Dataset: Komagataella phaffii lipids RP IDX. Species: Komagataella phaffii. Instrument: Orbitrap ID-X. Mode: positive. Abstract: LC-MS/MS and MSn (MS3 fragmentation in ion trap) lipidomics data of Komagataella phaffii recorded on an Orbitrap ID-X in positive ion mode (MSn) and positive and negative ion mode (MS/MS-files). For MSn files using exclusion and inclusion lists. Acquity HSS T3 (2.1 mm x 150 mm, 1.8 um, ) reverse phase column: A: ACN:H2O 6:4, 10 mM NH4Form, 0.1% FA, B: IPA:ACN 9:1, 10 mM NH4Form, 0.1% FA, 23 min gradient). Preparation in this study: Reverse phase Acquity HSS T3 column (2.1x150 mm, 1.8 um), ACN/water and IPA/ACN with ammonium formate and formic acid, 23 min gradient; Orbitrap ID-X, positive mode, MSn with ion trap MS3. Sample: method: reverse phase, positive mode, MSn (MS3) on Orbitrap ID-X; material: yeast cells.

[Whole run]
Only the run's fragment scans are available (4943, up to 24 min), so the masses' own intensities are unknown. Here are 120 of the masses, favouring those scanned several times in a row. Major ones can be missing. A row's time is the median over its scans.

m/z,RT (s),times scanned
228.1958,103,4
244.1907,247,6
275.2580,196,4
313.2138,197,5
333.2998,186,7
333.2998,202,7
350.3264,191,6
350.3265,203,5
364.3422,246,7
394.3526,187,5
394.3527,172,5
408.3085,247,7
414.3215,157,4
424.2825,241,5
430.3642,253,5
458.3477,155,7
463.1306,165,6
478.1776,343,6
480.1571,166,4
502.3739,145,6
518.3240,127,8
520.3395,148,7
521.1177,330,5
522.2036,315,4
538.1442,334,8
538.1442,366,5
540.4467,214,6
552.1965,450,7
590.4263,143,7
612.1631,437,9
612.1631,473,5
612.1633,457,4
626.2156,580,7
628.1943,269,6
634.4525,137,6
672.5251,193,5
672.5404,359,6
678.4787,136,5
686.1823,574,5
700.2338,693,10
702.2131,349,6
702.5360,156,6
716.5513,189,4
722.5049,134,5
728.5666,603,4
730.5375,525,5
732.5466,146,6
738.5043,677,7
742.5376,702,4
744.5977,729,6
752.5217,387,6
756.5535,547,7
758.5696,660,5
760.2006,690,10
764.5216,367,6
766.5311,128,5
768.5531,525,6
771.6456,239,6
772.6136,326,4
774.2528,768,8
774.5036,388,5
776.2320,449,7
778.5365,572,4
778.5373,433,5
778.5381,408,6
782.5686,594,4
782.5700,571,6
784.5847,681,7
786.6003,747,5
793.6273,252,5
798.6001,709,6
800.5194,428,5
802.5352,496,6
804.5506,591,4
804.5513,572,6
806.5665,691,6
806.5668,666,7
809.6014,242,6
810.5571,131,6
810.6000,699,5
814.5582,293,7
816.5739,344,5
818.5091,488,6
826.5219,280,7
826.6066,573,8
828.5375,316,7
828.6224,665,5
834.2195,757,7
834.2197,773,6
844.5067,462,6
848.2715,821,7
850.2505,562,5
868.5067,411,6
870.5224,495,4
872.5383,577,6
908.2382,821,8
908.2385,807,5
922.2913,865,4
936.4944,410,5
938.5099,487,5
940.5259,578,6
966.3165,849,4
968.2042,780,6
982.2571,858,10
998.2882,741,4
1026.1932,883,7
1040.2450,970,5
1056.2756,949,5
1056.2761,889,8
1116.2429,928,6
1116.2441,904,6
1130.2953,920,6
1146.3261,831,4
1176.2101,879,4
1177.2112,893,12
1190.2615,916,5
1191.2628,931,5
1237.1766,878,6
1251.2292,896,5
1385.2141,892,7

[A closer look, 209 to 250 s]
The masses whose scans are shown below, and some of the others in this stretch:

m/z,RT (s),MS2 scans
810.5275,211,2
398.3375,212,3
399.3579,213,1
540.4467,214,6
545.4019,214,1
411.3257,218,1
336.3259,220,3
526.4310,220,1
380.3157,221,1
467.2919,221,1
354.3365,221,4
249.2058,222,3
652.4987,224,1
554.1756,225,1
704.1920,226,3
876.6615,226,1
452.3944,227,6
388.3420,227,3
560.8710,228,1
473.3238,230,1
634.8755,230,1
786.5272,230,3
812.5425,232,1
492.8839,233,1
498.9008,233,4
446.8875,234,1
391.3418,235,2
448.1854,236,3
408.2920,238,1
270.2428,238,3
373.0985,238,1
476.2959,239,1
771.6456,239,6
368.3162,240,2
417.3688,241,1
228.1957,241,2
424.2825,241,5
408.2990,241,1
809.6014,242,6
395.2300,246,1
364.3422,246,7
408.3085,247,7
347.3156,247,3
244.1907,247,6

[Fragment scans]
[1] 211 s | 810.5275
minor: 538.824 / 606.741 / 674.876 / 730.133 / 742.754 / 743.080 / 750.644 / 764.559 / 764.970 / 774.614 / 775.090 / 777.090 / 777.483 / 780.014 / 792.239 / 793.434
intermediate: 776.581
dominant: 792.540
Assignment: Best ion formula, uncertain: C44H77NO10P+. A better scan would help confirm this. Much of the strong signal is not assigned to this ion.

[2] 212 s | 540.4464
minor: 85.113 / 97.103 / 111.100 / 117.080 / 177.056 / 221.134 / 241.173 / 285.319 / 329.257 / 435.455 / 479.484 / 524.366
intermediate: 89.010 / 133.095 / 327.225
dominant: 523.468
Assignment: Ion formula C28H62NO8+; adduct and structure open. A better scan would help confirm this.

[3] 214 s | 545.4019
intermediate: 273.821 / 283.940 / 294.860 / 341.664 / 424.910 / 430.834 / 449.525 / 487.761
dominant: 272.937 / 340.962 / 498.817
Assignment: Best ion formula, uncertain: C28H58NaO8+. This ion alone may not settle the call.

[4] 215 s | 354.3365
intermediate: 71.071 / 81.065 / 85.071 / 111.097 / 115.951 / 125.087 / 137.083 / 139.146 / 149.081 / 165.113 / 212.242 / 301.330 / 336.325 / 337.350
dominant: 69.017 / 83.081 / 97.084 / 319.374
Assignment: Best ion formula, uncertain: C22H44NO2+. Much of the strong signal is not assigned to this ion.

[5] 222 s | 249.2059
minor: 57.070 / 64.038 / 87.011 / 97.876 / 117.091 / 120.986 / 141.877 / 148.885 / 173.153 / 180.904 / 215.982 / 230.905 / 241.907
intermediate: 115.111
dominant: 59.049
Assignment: Likely formula C13H28O4 ([M+H]+, ion C13H29O4+). Confidence 0.97. Likely class: Organooxygen compounds.
Structure candidates for C13H28O4 [M+H]+, most likely first:
Tri(propylene glycol) butyl ether, CCCCOCC(C)OCC(C)OCC(C)O 11%
2-[2-(2-butoxypropoxy)propoxy]propan-1-ol, CCCCOC(C)COC(C)COC(C)CO 4%
3-[3-(3-butoxypropoxy)propoxy]propan-1-ol, CCCCOCCCOCCCOCCCO 3%
none of these 82%
Assigned peaks:
57.070 C4H9+
59.049 C3H7O+
115.111 C7H15O+
117.091 C6H13O2+
173.153 C10H21O2+

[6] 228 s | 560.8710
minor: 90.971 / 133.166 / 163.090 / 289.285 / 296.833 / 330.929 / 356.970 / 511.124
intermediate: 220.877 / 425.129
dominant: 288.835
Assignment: Reads as inorganic or metal-containing ion. Confidence 0.65.

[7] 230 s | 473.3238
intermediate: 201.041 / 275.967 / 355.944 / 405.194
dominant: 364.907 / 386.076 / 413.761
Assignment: Ion formula C24H50KO6+; adduct and structure open. This ion alone may not settle the call.

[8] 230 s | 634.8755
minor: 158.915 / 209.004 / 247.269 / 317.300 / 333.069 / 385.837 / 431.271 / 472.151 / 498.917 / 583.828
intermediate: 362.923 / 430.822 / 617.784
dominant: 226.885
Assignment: Reads as salt cluster ion. Confidence 0.65.

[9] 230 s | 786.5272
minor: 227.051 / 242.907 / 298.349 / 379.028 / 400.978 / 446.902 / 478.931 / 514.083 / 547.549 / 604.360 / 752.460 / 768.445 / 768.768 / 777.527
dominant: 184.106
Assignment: Best ion formula, uncertain: C42H77NO10P+. Much of the strong signal is not assigned to this ion.

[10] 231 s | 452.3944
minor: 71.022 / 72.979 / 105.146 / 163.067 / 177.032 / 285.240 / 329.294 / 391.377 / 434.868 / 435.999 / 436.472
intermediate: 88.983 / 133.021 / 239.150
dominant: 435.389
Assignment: Ion formula C24H54NO6+; adduct and structure open. A better scan would help confirm this.

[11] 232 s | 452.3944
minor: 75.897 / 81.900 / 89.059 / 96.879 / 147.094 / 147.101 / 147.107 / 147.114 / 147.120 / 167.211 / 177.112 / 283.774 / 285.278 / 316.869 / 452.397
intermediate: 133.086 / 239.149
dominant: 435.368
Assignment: [M+NH4]+ of C24H50O6; a weak lead is CCCCCCCCCCCCCCOCCOCCOCCOCCOCCO or something close to it. Confidence 0.61. Likely class: Organooxygen compounds.
Assigned peaks:
147.101 C7H15O3+
239.149 C10H23O6+
435.368 C24H51O6+
452.397 C24H54NO6+ (precursor)

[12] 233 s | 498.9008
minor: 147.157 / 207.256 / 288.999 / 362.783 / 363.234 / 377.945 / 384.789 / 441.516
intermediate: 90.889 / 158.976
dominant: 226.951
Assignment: Reads as salt cluster ion. Confidence 0.65.

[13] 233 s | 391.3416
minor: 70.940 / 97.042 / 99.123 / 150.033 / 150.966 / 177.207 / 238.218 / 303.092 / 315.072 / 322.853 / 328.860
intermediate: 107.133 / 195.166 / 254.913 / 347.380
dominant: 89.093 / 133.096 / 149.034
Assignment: Ion formula C22H47O5+; adduct and structure open. A better scan would help confirm this. Much of the strong signal is not assigned to this ion.

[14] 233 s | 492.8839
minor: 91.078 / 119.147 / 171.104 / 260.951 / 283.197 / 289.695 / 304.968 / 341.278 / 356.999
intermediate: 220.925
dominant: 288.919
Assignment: Reads as inorganic or metal-containing ion. Confidence 0.65.

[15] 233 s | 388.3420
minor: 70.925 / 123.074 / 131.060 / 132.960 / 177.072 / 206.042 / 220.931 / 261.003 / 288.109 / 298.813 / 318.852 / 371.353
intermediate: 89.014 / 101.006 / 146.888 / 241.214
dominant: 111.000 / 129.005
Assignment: Best ion formula, uncertain: C22H46NO4+. Much of the strong signal is not assigned to this ion.

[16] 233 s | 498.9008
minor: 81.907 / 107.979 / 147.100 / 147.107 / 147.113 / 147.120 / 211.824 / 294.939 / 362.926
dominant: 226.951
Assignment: Reads as salt cluster ion. Confidence 0.65.

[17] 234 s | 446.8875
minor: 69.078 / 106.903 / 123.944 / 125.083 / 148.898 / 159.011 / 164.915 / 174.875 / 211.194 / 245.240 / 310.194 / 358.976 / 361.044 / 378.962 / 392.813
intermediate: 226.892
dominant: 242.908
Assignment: Reads as inorganic or metal-containing ion. Confidence 0.65.

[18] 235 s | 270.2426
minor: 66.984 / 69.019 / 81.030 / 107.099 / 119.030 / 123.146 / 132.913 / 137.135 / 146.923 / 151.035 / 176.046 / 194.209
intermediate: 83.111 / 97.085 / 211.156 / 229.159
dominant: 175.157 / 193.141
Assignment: Ion formula C16H32NO2+; adduct and structure open. Much of the strong signal is not assigned to this ion.

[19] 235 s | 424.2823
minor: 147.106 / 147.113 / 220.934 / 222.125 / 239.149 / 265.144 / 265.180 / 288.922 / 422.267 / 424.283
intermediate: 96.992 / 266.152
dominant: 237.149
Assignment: Candidate ion formulas, none certain: C20H43NO6P+, score 0.71. If right, neutral C20H42NO6P, [M+H]+. Under C20H43NO6P+: fragment formulas: 266.152 C11H25NO4P+, 222.125 C9H21NO3P+, 96.992 C4HO3+.

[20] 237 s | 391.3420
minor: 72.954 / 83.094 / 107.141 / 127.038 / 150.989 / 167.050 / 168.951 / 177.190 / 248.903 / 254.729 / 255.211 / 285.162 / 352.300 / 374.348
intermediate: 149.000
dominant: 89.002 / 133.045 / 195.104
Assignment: Best ion formula, uncertain: C22H47O5+. A better scan would help confirm this. Much of the strong signal is not assigned to this ion.

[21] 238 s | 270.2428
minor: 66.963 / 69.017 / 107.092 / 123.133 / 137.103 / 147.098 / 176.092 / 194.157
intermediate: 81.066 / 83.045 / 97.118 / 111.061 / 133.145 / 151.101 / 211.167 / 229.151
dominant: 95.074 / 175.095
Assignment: Best ion formula, uncertain: C16H32NO2+. A better scan would help confirm this. Much of the strong signal is not assigned to this ion.

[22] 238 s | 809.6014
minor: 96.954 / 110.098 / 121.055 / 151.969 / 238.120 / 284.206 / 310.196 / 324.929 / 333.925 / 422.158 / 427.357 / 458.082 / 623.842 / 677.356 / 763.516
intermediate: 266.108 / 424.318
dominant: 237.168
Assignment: Best ion formula, uncertain: C42H86N2O10P+.

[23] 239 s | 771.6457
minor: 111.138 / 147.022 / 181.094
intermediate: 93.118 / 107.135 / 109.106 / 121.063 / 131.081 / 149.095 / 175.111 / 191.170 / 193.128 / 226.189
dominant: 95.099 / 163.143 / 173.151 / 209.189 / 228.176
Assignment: Small ions: 131.081 C5H11N2O2+.

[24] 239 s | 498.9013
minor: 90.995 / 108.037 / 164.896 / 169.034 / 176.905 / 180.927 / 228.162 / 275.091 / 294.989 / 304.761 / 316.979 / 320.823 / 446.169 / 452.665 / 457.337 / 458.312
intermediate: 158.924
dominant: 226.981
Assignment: Reads as salt cluster ion. Confidence 0.65.

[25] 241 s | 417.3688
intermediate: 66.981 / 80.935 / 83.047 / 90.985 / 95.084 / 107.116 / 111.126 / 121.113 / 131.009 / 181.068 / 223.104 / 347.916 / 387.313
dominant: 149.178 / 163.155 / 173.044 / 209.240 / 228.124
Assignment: Small ions: 173.044 C7H9O5+, 163.155 C6H19N4O+.

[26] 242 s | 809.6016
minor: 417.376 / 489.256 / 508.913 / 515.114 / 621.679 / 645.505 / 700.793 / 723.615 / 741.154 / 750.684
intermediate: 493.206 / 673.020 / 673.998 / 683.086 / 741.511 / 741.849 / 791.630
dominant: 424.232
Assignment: A weak lead: PS 36:0, C42H82NO10P, [M+NH4]+. Much of the strong signal is not assigned to this ion.

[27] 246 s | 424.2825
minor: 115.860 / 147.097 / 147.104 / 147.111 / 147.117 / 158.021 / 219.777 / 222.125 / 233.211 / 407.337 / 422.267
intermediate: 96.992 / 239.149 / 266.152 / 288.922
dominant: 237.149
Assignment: Candidate ion formulas, none certain: C20H43NO6P+, score 0.33.

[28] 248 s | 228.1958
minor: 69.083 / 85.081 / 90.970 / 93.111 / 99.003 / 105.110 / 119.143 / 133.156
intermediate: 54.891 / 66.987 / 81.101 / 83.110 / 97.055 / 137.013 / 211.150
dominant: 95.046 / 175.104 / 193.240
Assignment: Best ion formula, uncertain: C13H26NO2+. A better scan would help confirm this. Much of the strong signal is not assigned to this ion.

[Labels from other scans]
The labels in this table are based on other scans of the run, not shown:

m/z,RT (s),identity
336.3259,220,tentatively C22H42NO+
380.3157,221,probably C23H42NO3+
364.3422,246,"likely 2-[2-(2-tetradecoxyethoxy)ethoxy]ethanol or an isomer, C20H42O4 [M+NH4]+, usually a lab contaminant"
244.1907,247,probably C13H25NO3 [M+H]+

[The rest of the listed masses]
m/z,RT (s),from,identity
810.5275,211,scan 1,tentatively C44H77NO10P+ (the spectrum may be mixed)
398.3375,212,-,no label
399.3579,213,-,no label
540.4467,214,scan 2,"probably C28H62NO8+, in a PEG-type series, so probably a contaminant"
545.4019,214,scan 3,tentatively C28H58NaO8+
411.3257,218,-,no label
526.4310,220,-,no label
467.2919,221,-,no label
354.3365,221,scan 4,tentatively C22H44NO2+ (the spectrum may be mixed)
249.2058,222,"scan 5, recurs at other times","probably C13H28O4 [M+H]+ (perhaps background, or a peak's tail)"
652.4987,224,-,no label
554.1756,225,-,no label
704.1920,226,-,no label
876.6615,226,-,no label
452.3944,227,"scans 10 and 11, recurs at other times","tentatively CCCCCCCCCCCCCCOCCOCCOCCOCCOCCO or an isomer, C24H50O6 [M+NH4]+, usually a lab contaminant (perhaps background, or a peak's tail)"
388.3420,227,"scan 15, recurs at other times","tentatively C22H46NO4+ (the spectrum may be mixed) (perhaps background, or a peak's tail)"
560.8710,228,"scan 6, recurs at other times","probably an inorganic or metal-containing ion (perhaps background, or a peak's tail)"
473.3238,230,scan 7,probably C24H50KO6+
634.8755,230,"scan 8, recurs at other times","probably a salt cluster ion (perhaps background, or a peak's tail)"
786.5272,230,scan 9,tentatively C42H77NO10P+ (the spectrum may be mixed)
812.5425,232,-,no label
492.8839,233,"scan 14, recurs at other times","probably an inorganic or metal-containing ion (perhaps background, or a peak's tail)"
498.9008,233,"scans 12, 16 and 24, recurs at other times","probably a salt cluster ion (perhaps background, or a peak's tail)"
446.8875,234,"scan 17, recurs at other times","probably an inorganic or metal-containing ion (perhaps background, or a peak's tail)"
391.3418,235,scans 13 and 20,probably C22H47O5+ (the spectrum may be mixed)
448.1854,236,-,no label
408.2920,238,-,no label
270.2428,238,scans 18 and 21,probably C16H32NO2+ (the spectrum may be mixed)
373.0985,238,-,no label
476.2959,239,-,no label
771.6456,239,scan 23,no label
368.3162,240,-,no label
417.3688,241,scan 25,no label
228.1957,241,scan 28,tentatively C13H26NO2+ (the spectrum may be mixed)
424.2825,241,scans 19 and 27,no label
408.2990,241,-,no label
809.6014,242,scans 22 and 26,"tentatively PS 36:0, C42H82NO10P [M+NH4]+ (the spectrum may be mixed)"
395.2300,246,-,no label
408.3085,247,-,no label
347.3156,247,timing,"probably [M+H]+ of the molecule that gives 364.3422 (likely 2-[2-(2-tetradecoxyethoxy)ethoxy]ethanol or an isomer), usually a lab contaminant"

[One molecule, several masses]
- At 246 s, 2 masses probably come from one molecule, likely 2-[2-(2-tetradecoxyethoxy)ethoxy]ethanol or an isomer (C20H42O4), usually a lab contaminant: 364.3422 [M+NH4]+ and 347.3156 [M+H]+.